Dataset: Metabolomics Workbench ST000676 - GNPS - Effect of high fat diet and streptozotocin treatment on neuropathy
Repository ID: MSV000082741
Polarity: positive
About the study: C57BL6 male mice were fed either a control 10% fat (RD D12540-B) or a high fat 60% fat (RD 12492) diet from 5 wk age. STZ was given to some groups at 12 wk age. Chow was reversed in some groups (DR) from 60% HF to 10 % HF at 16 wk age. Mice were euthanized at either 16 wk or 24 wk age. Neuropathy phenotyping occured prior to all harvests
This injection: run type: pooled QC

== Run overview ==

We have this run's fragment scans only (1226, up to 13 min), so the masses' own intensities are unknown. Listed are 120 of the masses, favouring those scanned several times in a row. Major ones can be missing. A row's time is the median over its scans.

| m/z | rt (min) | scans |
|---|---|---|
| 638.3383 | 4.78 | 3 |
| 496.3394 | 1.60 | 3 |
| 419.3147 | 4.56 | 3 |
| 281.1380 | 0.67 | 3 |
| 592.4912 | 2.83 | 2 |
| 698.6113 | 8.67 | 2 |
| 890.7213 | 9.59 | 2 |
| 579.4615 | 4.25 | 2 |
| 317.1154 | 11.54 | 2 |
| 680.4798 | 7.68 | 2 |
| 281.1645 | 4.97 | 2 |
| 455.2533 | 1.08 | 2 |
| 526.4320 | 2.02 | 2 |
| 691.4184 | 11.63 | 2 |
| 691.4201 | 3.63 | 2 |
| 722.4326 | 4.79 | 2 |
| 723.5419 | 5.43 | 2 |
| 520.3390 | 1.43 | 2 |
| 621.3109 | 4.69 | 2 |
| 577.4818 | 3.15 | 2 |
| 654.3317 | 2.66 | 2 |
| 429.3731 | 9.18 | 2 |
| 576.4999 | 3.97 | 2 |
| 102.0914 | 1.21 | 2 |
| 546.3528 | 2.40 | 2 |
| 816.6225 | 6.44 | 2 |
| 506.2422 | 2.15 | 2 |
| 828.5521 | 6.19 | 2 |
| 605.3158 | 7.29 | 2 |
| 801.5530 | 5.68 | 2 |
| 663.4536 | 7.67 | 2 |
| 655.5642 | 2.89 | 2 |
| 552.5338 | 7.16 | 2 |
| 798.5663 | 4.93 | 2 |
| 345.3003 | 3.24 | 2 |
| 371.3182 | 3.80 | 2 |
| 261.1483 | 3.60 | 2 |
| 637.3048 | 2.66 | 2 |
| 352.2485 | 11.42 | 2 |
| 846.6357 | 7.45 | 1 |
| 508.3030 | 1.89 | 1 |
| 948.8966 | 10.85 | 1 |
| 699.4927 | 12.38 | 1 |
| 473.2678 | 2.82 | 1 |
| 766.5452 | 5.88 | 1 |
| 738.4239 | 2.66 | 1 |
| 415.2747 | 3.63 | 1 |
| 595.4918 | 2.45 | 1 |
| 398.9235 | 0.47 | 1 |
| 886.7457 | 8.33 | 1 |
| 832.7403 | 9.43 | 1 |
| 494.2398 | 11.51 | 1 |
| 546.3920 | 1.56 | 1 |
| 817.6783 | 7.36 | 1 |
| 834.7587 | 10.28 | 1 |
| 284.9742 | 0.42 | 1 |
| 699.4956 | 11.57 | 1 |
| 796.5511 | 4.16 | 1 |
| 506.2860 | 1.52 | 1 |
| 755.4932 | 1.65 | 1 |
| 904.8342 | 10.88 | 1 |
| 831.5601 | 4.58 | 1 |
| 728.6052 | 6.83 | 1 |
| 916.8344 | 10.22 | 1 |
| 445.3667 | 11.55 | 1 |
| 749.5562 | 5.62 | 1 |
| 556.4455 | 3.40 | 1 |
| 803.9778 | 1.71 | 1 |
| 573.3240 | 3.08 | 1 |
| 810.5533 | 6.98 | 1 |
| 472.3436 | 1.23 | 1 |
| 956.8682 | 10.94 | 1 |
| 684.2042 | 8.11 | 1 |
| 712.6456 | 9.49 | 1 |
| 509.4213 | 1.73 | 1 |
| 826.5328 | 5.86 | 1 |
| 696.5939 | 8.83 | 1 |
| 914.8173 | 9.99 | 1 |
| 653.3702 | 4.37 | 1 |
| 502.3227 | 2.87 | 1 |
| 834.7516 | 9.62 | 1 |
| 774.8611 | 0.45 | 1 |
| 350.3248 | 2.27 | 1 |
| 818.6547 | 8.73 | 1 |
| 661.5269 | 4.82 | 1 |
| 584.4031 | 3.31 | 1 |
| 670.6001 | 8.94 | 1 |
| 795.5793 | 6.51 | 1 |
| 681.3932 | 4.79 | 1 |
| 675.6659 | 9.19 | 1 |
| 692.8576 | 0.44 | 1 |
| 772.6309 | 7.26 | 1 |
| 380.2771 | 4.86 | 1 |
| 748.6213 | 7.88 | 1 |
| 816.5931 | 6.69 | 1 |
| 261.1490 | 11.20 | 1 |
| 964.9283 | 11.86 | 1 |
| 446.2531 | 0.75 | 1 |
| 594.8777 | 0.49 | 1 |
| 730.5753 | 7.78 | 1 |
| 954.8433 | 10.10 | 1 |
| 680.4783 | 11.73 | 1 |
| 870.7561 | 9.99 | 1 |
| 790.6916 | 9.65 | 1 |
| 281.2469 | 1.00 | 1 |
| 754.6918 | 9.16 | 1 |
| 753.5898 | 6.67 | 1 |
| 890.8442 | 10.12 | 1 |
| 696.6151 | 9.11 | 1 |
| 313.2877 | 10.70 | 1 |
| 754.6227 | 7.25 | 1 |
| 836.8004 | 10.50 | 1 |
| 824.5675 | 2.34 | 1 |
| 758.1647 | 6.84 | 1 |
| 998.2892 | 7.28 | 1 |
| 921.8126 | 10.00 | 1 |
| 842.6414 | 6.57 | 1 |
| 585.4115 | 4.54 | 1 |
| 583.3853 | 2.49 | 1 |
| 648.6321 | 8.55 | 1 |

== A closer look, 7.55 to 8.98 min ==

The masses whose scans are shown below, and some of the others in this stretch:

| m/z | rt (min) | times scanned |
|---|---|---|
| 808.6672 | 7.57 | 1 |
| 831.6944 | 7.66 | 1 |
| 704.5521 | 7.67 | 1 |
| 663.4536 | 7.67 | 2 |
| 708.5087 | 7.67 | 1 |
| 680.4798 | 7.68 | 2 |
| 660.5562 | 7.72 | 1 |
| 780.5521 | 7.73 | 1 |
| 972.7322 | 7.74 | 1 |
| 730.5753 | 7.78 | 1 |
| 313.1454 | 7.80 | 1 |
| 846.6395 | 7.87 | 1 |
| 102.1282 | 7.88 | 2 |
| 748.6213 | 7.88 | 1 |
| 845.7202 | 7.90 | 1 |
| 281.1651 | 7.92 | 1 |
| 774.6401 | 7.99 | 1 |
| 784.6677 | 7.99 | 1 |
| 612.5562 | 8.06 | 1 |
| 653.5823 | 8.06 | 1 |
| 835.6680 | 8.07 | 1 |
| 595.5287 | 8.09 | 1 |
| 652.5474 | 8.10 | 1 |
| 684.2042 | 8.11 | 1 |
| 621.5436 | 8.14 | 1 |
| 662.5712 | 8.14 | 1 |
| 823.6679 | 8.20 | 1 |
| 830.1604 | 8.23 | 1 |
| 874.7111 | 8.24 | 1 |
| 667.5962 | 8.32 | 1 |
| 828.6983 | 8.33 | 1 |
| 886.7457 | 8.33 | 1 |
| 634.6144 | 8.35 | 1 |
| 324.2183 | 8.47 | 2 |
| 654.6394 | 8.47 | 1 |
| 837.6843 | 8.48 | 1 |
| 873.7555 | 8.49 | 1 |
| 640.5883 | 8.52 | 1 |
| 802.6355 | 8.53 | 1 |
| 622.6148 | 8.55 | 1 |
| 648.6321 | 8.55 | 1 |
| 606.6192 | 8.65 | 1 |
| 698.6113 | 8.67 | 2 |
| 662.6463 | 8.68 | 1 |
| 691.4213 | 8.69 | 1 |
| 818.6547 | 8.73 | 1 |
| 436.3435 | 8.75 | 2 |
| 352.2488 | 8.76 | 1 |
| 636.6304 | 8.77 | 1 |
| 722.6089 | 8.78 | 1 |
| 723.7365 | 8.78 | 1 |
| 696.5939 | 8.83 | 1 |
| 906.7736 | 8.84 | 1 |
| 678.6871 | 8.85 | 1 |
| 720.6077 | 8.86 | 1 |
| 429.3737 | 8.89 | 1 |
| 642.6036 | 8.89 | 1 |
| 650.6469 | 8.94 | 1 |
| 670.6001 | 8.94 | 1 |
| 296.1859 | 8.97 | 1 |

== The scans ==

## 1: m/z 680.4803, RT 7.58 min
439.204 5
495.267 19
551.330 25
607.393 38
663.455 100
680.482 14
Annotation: Tentatively Tris(2,4-di-tert-butylphenyl)phosphate, CC(C)(C)c1ccc(OP(=O)(Oc2ccc(C(C)(C)C)cc2C(C)(C)C)Oc2ccc(C(C)(C)C)cc2C(C)(C)C)c(C(C)(C)C)c1 (C42H63O4P, [M+NH4]+). Class: Organic phosphoric acids and derivatives.
Peaks:
- m/z 439.204 C26H32O4P+
- m/z 495.267 C30H40O4P+
- m/z 551.330 C34H48O4P+
- m/z 607.393 C38H56O4P+ (loss of C4H11N)
- m/z 663.455 C42H64O4P+ (loss of NH3)
- m/z 680.482 precursor
Structure candidates for C42H63O4P [M+NH4]+, most likely first:
- Tris(2,4-di-tert-butylphenyl)phosphate, CC(C)(C)c1ccc(OP(=O)(Oc2ccc(C(C)(C)C)cc2C(C)(C)C)Oc2ccc(C(C)(C)C)cc2C(C)(C)C)c(C(C)(C)C)c1 0.61
- tris(3,5-ditert-butylphenyl) phosphate, CC(C)(C)c1cc(OP(=O)(Oc2cc(C(C)(C)C)cc(C(C)(C)C)c2)Oc2cc(C(C)(C)C)cc(C(C)(C)C)c2)cc(C(C)(C)C)c1 0.04
- none of these 0.35

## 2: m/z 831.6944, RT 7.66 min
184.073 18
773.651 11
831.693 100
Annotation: Ion C47H96N2O7P+, likely [M+H]+ of C47H95N2O7P; structure open.
Peaks:
- m/z 184.073 C5H15NO4P+
- m/z 773.651 C44H90N2O6P+ (loss of C3H6O)
- m/z 831.693 precursor

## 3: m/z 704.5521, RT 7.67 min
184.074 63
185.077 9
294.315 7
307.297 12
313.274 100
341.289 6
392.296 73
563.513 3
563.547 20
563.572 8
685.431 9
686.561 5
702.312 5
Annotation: Tentative composition C39H77NO7P+. What was isolated is the M+2 isotope of that ion.

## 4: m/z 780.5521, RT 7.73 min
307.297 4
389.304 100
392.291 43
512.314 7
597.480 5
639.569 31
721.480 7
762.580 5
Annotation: Ion C44H79NO8P+, likely [M+H]+ of C44H78NO8P; structure open.
Peaks:
- m/z 389.304 C25H41O3+
- m/z 392.291 C20H43NO4P+
- m/z 512.314 C27H47NO6P+
- m/z 639.569 C43H75O3+
- m/z 721.480 C41H70O8P+ (loss of C3H9N)

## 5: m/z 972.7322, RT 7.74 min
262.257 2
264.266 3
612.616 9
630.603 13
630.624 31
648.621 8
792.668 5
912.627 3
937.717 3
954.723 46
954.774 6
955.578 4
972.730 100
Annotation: Probably Hex2Cer 42:2;O2, C54H101NO13, as [M+H]+. This scan alone may not settle the call.
Peaks:
- m/z 630.603 C38H80NO5+
- m/z 792.668 C48H90NO7+
- m/z 954.723 C54H100NO12+ (loss of H2O)
- m/z 972.730 precursor

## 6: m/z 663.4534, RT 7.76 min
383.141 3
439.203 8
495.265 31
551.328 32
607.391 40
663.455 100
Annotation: Elutes with scan 1, and together they fit one molecule, C42H63O4P, as [M+NH4]+ there and [M+H]+ here. Tris(2,4-di-tert-butylphenyl)phosphate, C42H63O4P, [M+H]+, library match (level 2). SMILES CC(C)(C)c1ccc(OP(=O)(Oc2ccc(C(C)(C)C)cc2C(C)(C)C)Oc2ccc(C(C)(C)C)cc2C(C)(C)C)c(C(C)(C)C)c1. Belongs to Organic acids and derivatives / Organic phosphoric acids and derivatives.
Peaks:
- m/z 383.141 C22H24O4P+
- m/z 439.203 C26H32O4P+
- m/z 495.265 C30H40O4P+
- m/z 551.328 C34H48O4P+
- m/z 607.391 C38H56O4P+ (loss of C4H8)
- m/z 663.455 precursor

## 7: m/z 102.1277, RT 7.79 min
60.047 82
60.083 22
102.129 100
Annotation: Tentative composition C6H16N+.

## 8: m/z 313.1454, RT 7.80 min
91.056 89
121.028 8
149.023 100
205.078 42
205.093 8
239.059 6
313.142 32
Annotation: Tentative composition C19H21O4+. This scan alone may not settle the call.

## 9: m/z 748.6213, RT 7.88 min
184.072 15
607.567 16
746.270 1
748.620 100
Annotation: Tentative composition C42H87NO7P+.
Peaks:
- m/z 607.567 C39H75O4+
- m/z 748.620 precursor

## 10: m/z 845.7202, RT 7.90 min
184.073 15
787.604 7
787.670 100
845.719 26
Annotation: Probably HexCer 42:1;O3, C48H93NO9, as [M+NH4]+. This scan alone may not settle the call.
Peaks:
- m/z 787.670 C46H91O9+ (loss of C2H6N2)
- m/z 845.719 precursor

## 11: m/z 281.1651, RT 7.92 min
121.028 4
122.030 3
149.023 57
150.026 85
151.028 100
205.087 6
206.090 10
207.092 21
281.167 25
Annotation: Tentative composition C16H23O4+. What was isolated is the M+2 isotope of that ion.

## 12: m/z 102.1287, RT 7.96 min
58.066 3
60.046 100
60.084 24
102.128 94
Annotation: Tentative composition C6H16N+.

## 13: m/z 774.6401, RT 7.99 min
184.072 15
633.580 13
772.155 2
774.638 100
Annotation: Probably PC O-36:1, C44H88NO7P, as [M+H]+. This scan alone may not settle the call.
Peaks:
- m/z 184.072 C5H15NO4P+
- m/z 633.580 C41H77O4+
- m/z 774.638 precursor

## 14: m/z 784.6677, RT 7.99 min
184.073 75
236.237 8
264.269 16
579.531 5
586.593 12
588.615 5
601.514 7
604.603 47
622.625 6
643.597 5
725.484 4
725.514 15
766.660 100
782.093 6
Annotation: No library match. Formula: undetermined. Losses from the precursor: H2O to 766.660, C6H12O6 to 604.603.

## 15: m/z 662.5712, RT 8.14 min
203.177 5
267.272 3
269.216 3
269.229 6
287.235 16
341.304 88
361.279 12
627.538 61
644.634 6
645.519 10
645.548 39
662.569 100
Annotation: Tentative composition C41H76NO5+.
Peaks:
- m/z 341.304 C21H41O3+
- m/z 361.279 C26H35N+•
- m/z 627.538 C41H71O4+ (loss of H2O + NH3)
- m/z 645.548 C41H73O5+ (loss of NH3)
- m/z 662.569 precursor

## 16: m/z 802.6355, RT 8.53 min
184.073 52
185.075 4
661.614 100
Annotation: Ion formula C45H89NO8P+; adduct and structure open. Class: Glycerophospholipids.
Peaks:
- m/z 184.073 C5H15NO4P+
- m/z 661.614 C43H81O4+

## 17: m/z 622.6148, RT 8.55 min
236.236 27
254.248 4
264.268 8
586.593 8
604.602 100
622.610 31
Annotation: Ion C40H80NO3+, likely [M+H]+ of C40H79NO3; structure open. Class: Sphingolipids.
Peaks:
- m/z 236.236 C16H30N+
- m/z 264.268 C18H34N+
- m/z 586.593 C40H76NO+ (loss of 2 H2O)
- m/z 604.602 C40H78NO2+ (loss of H2O)
- m/z 622.610 precursor

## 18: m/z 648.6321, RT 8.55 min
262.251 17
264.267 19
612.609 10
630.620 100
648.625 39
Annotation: Ion C42H82NO3+, likely [M+H]+ of C42H81NO3; structure open. Class: Sphingolipids.
Peaks:
- m/z 264.267 C18H34N+
- m/z 612.609 C42H78NO+ (loss of 2 H2O)
- m/z 630.620 C42H80NO2+ (loss of H2O)
- m/z 648.625 precursor

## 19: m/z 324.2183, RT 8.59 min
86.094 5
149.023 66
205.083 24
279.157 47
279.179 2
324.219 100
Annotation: Tentative composition C18H30NO4+. This scan alone may not settle the call.

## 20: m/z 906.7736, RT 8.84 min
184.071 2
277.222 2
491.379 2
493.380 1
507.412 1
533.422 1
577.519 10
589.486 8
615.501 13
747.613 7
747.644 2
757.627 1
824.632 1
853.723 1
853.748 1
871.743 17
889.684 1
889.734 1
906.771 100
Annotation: Tentative composition C55H104NO8+.
Peaks:
- m/z 533.422 C33H57O5+
- m/z 577.519 C37H69O4+
- m/z 589.486 C37H65O5+
- m/z 747.613 C46H83O7+
- m/z 853.723 C55H97O6+ (loss of 2 H2O + NH3)
- m/z 853.748 C52H101O8+ (loss of C3H3N)
- m/z 871.743 C55H99O7+ (loss of H2O + NH3)
- m/z 906.771 precursor

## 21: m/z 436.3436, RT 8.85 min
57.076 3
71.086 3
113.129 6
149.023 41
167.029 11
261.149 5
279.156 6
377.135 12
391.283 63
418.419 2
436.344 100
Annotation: Ion C26H46NO4+, likely [M+NH4]+ of C26H42O4; structure open. Class: Benzene and substituted derivatives. This scan alone may not settle the call.
Peaks:
- m/z 71.086 C5H11+
- m/z 149.023 C8H5O3+
- m/z 391.283 C24H39O4+ (loss of C2H7N)
- m/z 436.344 precursor

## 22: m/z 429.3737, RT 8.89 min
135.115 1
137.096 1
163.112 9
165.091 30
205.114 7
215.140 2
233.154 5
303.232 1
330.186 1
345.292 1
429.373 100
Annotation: Tentative composition C29H49O2+.
Peaks:
- m/z 137.096 C9H13O+
- m/z 163.112 C11H15O+
- m/z 165.091 C10H13O2+
- m/z 233.154 C15H21O2+
- m/z 429.373 precursor

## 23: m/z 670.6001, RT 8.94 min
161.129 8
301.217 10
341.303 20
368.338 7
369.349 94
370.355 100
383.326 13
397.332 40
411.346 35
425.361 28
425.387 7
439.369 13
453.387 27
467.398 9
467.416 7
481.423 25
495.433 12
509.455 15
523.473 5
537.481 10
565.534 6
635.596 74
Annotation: [M+NH4]+ of TG 37:0, C40H76O6 (rule-based lipid annotation). Only the total of carbons and double bonds is known.
Peaks:
- m/z 301.217 C20H29O2+
- m/z 341.303 C21H41O3+
- m/z 397.332 C24H45O4+
- m/z 411.346 C25H47O4+
- m/z 425.361 C26H49O4+
- m/z 481.423 C30H57O4+
- m/z 509.455 C32H61O4+
- m/z 523.473 C33H63O4+

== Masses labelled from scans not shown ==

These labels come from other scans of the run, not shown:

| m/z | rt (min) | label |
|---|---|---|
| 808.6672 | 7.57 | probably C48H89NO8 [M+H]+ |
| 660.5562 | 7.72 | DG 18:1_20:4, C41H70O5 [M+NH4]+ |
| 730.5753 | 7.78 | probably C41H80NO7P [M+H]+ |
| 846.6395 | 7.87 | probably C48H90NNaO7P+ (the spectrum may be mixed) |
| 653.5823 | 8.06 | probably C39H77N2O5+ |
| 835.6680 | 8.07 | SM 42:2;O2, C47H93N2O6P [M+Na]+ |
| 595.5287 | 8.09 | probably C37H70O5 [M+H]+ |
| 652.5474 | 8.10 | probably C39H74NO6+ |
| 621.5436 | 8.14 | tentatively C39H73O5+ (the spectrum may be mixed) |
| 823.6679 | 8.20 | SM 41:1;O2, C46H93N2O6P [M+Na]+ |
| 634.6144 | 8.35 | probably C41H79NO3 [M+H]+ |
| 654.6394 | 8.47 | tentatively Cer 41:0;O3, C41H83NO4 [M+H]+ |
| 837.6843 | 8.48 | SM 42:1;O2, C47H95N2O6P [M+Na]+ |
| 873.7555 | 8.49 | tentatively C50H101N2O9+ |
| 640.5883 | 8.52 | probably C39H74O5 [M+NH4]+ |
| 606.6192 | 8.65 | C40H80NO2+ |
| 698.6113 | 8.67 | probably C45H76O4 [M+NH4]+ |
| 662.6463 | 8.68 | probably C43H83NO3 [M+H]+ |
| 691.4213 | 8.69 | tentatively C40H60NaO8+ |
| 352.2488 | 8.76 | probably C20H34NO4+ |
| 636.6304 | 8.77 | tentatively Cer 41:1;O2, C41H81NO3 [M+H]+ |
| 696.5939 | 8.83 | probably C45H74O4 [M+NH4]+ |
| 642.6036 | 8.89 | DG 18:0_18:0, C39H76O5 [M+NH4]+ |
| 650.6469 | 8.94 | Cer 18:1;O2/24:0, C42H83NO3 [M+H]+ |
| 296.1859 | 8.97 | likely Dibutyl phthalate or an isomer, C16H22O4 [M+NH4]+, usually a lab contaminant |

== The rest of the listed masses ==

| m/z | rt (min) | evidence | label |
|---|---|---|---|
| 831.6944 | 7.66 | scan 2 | probably C47H95N2O7P [M+H]+ |
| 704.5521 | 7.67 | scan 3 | perhaps an isotope peak of C39H77NO7P+ |
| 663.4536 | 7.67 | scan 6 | putatively Tris(2,4-di-tert-butylphenyl)phosphate, C42H63O4P [M+H]+, usually a lab contaminant |
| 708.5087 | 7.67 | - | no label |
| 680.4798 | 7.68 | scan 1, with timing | probably [M+NH4]+ of the molecule that gives 663.4536 (putatively Tris(2,4-di-tert-butylphenyl)phosphate), usually a lab contaminant |
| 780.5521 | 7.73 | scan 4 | probably C44H78NO8P [M+H]+ |
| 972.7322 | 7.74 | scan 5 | likely Hex2Cer 42:2;O2, C54H101NO13 [M+H]+ |
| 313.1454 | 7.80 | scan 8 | tentatively C19H21O4+ |
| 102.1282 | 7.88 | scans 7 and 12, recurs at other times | tentatively C6H16N+ (perhaps background, or a peak's tail) |
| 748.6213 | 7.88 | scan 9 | tentatively C42H87NO7P+ |
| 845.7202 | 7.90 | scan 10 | likely HexCer 42:1;O3, C48H93NO9 [M+NH4]+ |
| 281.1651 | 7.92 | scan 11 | perhaps an isotope peak of C16H23O4+ |
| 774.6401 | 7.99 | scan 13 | likely PC O-36:1, C44H88NO7P [M+H]+ |
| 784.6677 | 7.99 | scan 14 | no label |
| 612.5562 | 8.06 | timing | probably [M+NH4]+ of the molecule that gives 595.5287 (C37H70O5) |
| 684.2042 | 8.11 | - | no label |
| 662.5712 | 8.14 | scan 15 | tentatively C41H76NO5+ |
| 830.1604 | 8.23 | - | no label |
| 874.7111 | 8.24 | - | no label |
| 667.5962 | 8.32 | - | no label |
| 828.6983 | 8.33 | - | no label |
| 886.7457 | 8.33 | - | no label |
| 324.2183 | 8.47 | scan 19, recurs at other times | tentatively C18H30NO4+ (perhaps background, or a peak's tail) |
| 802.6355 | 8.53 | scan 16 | C45H89NO8P+ |
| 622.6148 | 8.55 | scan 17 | probably C40H79NO3 [M+H]+ |
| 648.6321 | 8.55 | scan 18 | probably C42H81NO3 [M+H]+ |
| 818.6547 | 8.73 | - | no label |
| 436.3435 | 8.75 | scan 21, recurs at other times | probably C26H42O4 [M+NH4]+ (perhaps background, or a peak's tail) |
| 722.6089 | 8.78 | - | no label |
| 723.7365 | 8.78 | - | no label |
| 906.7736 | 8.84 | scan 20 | tentatively C55H104NO8+ |
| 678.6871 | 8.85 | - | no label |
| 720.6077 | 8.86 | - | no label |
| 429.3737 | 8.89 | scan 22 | tentatively C29H49O2+ |
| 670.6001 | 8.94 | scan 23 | TG 37:0, C40H76O6 [M+NH4]+ |

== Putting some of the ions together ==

- At 7.67 min, 2 masses probably come from one molecule, putatively Tris(2,4-di-tert-butylphenyl)phosphate (C42H63O4P), usually a lab contaminant: 663.4536 [M+H]+ and 680.4798 [M+NH4]+.
- At 8.09 min, 2 masses probably come from one molecule, C37H70O5: 595.5287 [M+H]+ and 612.5562 [M+NH4]+.